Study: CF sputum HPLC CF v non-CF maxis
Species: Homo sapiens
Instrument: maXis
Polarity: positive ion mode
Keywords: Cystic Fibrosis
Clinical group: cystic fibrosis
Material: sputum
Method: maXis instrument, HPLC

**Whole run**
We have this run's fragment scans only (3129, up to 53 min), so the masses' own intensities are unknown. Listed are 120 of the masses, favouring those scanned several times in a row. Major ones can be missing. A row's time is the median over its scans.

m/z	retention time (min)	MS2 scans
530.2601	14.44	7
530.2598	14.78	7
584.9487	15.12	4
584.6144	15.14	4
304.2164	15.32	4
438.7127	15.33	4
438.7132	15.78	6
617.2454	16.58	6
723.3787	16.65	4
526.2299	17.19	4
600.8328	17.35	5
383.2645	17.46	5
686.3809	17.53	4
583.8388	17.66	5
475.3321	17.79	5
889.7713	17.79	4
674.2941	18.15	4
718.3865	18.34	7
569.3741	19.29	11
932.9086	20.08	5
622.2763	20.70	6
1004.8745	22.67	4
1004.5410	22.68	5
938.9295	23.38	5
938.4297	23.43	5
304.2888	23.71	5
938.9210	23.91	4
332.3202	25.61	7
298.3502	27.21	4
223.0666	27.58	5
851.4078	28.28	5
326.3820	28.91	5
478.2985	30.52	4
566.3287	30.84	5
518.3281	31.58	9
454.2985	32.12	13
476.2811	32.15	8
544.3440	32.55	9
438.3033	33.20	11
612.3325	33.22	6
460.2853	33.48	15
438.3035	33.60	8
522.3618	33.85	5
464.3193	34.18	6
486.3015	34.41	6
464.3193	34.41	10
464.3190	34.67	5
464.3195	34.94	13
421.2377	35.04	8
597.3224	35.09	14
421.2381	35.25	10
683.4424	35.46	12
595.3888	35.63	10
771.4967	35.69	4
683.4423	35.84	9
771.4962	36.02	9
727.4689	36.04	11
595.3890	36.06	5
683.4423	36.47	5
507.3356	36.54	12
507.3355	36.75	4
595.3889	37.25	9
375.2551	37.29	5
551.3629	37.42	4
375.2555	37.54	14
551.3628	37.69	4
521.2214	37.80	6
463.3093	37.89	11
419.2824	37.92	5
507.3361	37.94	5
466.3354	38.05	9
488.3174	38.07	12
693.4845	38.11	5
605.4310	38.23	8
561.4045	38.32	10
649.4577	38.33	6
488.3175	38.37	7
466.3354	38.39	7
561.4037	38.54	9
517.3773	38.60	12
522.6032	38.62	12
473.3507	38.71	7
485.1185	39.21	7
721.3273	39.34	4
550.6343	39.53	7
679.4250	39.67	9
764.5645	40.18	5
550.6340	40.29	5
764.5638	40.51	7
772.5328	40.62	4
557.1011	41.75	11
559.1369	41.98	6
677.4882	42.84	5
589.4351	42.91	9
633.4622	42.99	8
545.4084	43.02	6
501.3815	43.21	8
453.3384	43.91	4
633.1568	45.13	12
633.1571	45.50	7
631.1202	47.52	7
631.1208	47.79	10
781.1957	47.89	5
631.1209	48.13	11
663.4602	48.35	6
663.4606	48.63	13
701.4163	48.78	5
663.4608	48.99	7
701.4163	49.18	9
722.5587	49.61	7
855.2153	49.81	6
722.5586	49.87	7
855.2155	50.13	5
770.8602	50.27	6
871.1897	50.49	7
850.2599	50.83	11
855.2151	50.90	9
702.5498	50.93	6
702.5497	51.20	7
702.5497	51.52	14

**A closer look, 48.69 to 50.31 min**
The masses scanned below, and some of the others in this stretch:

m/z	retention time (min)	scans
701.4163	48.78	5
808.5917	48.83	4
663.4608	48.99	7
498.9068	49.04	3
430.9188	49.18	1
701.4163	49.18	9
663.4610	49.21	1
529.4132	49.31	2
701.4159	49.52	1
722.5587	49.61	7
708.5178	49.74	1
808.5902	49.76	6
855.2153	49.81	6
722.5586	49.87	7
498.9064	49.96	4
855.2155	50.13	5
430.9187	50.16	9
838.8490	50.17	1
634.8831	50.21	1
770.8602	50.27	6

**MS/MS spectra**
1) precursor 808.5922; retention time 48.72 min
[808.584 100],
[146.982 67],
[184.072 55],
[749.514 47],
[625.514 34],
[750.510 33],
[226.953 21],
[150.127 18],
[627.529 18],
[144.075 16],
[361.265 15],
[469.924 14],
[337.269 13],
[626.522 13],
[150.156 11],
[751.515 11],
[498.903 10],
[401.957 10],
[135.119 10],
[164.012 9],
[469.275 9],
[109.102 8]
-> Tentative composition C46H83NO8P+. This scan alone may not settle the call. (p = 0.63).
Annotated peaks:
- 808.584 = C46H83NO8P+ (precursor)
- 750.510 = C42H73NO8P+ (C4H10 lost)
- 749.514 = C43H74O8P+ (C3H9N lost)
- 337.269 = C21H37O3+
- 184.072 = C5H15NO4P+
- 150.127 = C10H16N+
- 109.102 = C8H13+

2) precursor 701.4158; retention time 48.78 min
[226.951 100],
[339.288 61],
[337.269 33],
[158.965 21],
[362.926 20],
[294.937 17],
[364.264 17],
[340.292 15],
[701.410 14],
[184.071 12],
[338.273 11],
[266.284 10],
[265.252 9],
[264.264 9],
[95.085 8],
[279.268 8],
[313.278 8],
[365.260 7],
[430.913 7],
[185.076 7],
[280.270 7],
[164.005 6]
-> Tentative composition C42H63KO4P+. This ion alone may not settle the call. Some main peaks are unassigned, so the spectrum may be mixed.

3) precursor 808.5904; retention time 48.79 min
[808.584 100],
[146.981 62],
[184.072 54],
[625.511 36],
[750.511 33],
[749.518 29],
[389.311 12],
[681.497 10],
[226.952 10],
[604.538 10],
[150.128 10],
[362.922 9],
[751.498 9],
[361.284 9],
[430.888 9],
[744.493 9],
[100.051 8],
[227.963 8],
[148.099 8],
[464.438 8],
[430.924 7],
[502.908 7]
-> Tentative composition C46H83NO8P+. This scan alone may not settle the call. (p = 0.71).
Annotated peaks:
- 808.584 = C46H83NO8P+ (precursor)
- 750.511 = C42H73NO8P+ (C4H10 lost)
- 749.518 = C43H74O8P+ (C3H9N lost)
- 681.497 = C43H70O4P+
- 184.072 = C5H15NO4P+
- 150.128 = C10H16N+

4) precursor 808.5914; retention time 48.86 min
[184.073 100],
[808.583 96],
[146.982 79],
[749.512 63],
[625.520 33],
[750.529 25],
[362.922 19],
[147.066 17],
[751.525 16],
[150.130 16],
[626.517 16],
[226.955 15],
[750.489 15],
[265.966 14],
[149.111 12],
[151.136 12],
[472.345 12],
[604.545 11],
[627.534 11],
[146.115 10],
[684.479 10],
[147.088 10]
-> Probably PC 38:5, C46H82NO8P, as [M+H]+. (p = 0.75).
Annotated peaks:
- 808.583 = C46H83NO8P+ (precursor)
- 751.525 = C43H76O8P+ (C3H7N lost)
- 749.512 = C43H74O8P+ (C3H9N lost)
- 627.534 = C41H71O4+
- 147.066 = C6H11O4+
- 146.982 = C4H4O4P+
- 146.115 = C7H16NO2+

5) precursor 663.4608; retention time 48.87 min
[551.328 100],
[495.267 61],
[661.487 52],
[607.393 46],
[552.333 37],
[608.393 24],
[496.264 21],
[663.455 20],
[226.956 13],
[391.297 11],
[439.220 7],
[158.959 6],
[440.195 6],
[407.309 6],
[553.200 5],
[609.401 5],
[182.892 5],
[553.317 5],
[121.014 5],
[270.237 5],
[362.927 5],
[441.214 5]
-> Tentative composition C42H64O4P+. This scan alone may not settle the call. (p = 0.71).
Candidates for C42H63O4P [M+H]+, with the chance of each:
- Tris(2,4-di-tert-butylphenyl)phosphate, CC(C)(C)c1ccc(OP(=O)(Oc2ccc(C(C)(C)C)cc2C(C)(C)C)Oc2ccc(C(C)(C)C)cc2C(C)(C)C)c(C(C)(C)C)c1: 0.33
- none of these: 0.67
Annotated peaks:
- 663.455 = C42H64O4P+ (precursor)
- 609.401 = C38H58O4P+ (C4H6 lost)
- 607.393 = C38H56O4P+ (C4H8 lost)
- 551.328 = C34H48O4P+
- 495.267 = C30H40O4P+
- 441.214 = C26H34O4P+

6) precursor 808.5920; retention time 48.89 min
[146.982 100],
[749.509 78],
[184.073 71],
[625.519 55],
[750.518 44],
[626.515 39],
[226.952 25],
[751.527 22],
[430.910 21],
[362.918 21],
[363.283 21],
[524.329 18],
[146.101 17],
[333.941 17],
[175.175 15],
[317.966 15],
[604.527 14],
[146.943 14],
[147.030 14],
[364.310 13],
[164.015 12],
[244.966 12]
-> Tentative composition C46H83NO8P+. This scan alone may not settle the call. (p = 0.73).
Annotated peaks:
- 751.527 = C43H76O8P+ (C3H7N lost)
- 749.509 = C43H74O8P+ (C3H9N lost)
- 524.329 = C25H51NO8P+
- 147.030 = C5H7O5+
- 146.982 = C4H4O4P+

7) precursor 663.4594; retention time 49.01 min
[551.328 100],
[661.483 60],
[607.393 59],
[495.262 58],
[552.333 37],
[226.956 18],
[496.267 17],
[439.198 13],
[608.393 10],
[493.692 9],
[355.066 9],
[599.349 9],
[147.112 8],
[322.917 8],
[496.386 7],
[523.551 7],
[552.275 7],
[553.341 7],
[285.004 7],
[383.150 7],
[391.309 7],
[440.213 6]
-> [M+H]+ of C42H63O4P; best candidate, uncertain: Tris(2,4-di-tert-butylphenyl)phosphate, CC(C)(C)c1ccc(OP(=O)(Oc2ccc(C(C)(C)C)cc2C(C)(C)C)Oc2ccc(C(C)(C)C)cc2C(C)(C)C)c(C(C)(C)C)c1. (p = 0.52).
Candidates for C42H63O4P [M+H]+, with the chance of each:
- Tris(2,4-di-tert-butylphenyl)phosphate, CC(C)(C)c1ccc(OP(=O)(Oc2ccc(C(C)(C)C)cc2C(C)(C)C)Oc2ccc(C(C)(C)C)cc2C(C)(C)C)c(C(C)(C)C)c1: 0.52
- tris(2,5-ditert-butylphenyl) phosphate, CC(C)(C)c1ccc(C(C)(C)C)c(OP(=O)(Oc2cc(C(C)(C)C)ccc2C(C)(C)C)Oc2cc(C(C)(C)C)ccc2C(C)(C)C)c1: 0.04
- none of these: 0.44
Annotated peaks:
- 607.393 = C38H56O4P+ (C4H8 lost)
- 553.341 = C34H50O4P+
- 551.328 = C34H48O4P+
- 495.262 = C30H40O4P+
- 439.198 = C26H32O4P+

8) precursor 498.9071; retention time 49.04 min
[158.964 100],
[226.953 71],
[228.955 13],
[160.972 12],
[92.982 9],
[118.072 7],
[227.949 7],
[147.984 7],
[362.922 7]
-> Reads as inorganic or metal-containing ion. (p = 0.80)

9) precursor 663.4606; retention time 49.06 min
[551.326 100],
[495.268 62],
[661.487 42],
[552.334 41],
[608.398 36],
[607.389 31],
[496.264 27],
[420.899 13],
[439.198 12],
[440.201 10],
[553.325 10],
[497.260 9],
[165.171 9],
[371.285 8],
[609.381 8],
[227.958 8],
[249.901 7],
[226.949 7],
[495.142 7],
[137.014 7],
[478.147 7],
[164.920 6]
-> Likely Tris(2,4-di-tert-butylphenyl)phosphate, CC(C)(C)c1ccc(OP(=O)(Oc2ccc(C(C)(C)C)cc2C(C)(C)C)Oc2ccc(C(C)(C)C)cc2C(C)(C)C)c(C(C)(C)C)c1 (C42H63O4P, [M+H]+). (p = 0.78). Class: Organic phosphoric acids and derivatives.
Candidates for C42H63O4P [M+H]+, with the chance of each:
- Tris(2,4-di-tert-butylphenyl)phosphate, CC(C)(C)c1ccc(OP(=O)(Oc2ccc(C(C)(C)C)cc2C(C)(C)C)Oc2ccc(C(C)(C)C)cc2C(C)(C)C)c(C(C)(C)C)c1: 0.78
- none of these: 0.22
Annotated peaks:
- 607.389 = C38H56O4P+ (C4H8 lost)
- 551.326 = C34H48O4P+
- 495.268 = C30H40O4P+
- 439.198 = C26H32O4P+

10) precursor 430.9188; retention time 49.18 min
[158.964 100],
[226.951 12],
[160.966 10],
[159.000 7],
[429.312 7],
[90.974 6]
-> Reads as salt cluster ion (C6O6F9Na4+). (p = 0.95)

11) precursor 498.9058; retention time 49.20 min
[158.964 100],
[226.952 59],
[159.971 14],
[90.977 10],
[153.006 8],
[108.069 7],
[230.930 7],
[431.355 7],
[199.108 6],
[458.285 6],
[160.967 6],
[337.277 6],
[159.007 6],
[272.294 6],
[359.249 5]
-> Reads as inorganic or metal-containing ion. (p = 0.80)

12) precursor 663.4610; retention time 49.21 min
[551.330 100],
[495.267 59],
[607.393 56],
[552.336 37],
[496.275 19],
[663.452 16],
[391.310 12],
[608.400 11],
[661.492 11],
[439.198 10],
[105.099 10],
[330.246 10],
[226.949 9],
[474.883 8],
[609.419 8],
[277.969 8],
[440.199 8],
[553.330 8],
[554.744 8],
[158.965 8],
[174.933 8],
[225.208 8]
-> Tentative composition C42H64O4P+. This scan alone may not settle the call. (p = 0.77).
Candidates for C42H63O4P [M+H]+, with the chance of each:
- Tris(2,4-di-tert-butylphenyl)phosphate, CC(C)(C)c1ccc(OP(=O)(Oc2ccc(C(C)(C)C)cc2C(C)(C)C)Oc2ccc(C(C)(C)C)cc2C(C)(C)C)c(C(C)(C)C)c1: 0.37
- tris(2,5-ditert-butylphenyl) phosphate, CC(C)(C)c1ccc(C(C)(C)C)c(OP(=O)(Oc2cc(C(C)(C)C)ccc2C(C)(C)C)Oc2cc(C(C)(C)C)ccc2C(C)(C)C)c1: 0.03
- none of these: 0.60
Annotated peaks:
- 663.452 = C42H64O4P+ (precursor)
- 607.393 = C38H56O4P+ (C4H8 lost)
- 551.330 = C34H48O4P+
- 495.267 = C30H40O4P+
- 439.198 = C26H32O4P+

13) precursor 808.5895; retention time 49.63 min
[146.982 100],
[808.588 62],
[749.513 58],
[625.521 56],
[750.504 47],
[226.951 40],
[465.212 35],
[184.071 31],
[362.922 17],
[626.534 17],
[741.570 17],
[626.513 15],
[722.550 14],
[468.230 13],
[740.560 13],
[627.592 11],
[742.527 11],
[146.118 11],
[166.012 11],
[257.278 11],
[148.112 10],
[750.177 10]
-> Tentative composition C46H83NO8P+. (p = 0.58). Class: Glycerophospholipids.
Annotated peaks:
- 750.504 = C42H73NO8P+ (C4H10 lost)
- 749.513 = C43H74O8P+ (C3H9N lost)
- 740.560 = C42H79NO7P+ (C4H4O lost)
- 184.071 = C5H15NO4P+
- 166.012 = C7H4NO4+
- 148.112 = C10H14N+
- 146.118 = C7H16NO2+

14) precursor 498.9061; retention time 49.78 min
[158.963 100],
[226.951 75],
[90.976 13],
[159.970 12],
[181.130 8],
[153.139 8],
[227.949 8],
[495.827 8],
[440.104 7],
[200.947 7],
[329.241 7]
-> Reads as salt cluster ion (C7H3O10F6Na6+). (p = 0.96)

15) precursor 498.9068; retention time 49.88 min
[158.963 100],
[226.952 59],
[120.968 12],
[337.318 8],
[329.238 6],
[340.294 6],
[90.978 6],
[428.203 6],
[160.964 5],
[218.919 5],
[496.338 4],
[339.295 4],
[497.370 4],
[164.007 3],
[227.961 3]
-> Reads as inorganic or metal-containing ion. (p = 0.80)

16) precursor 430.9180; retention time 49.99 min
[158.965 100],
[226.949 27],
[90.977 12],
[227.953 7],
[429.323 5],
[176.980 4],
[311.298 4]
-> Reads as inorganic or metal-containing ion. (p = 0.80)

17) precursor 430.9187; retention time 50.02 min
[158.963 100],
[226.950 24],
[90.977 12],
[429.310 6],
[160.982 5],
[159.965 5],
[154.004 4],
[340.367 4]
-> Reads as inorganic or metal-containing ion. (p = 0.80)

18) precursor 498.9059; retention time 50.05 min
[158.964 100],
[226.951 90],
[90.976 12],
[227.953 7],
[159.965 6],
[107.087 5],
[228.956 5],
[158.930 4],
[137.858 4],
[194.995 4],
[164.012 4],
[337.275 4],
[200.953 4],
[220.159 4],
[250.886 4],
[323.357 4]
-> Reads as inorganic or metal-containing ion. (p = 0.80)

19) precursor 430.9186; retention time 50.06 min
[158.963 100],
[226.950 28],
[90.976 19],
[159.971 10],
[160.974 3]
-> Reads as inorganic or metal-containing ion. (p = 0.80)

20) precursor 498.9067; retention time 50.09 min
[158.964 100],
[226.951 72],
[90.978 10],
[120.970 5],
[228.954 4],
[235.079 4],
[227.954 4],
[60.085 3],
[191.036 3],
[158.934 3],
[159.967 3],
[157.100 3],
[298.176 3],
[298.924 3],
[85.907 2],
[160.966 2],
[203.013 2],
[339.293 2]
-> Reads as inorganic or metal-containing ion. (p = 0.80)

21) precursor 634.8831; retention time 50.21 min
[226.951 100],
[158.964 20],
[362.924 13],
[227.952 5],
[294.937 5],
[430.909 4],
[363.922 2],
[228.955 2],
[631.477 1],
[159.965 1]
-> Reads as inorganic or metal-containing ion. (p = 0.80)

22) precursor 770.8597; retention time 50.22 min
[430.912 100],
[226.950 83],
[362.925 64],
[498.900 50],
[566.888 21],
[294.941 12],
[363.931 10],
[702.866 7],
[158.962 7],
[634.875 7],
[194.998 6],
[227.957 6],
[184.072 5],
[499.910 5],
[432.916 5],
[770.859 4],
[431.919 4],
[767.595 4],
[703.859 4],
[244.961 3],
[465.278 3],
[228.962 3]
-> Reads as salt cluster ion (C11H7O18F6Na10+). (p = 0.90)

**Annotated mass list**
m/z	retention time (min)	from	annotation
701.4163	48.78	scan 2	tentatively C42H63KO4P+ (the spectrum may be mixed)
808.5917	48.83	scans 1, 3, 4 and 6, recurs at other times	likely PC 38:5, C46H82NO8P [M+H]+ (perhaps background, or a peak's tail)
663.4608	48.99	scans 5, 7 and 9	likely Tris(2,4-di-tert-butylphenyl)phosphate, C42H63O4P [M+H]+, usually a lab contaminant
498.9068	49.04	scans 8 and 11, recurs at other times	probably an inorganic or metal-containing ion (perhaps background, or a peak's tail)
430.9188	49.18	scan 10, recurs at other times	probably a salt cluster ion (perhaps background, or a peak's tail)
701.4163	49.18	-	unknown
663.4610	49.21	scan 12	tentatively C42H64O4P+
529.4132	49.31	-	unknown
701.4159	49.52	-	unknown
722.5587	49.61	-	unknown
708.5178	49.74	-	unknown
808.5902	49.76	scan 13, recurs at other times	tentatively C46H83NO8P+ (perhaps background, or a peak's tail)
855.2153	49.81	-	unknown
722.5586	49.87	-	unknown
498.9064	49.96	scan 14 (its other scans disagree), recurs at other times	probably a salt cluster ion (perhaps background, or a peak's tail)
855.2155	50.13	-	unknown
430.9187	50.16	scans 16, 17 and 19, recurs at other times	probably an inorganic or metal-containing ion (perhaps background, or a peak's tail)
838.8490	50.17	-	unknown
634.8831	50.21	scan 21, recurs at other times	probably an inorganic or metal-containing ion (perhaps background, or a peak's tail)
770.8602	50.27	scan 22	probably a salt cluster ion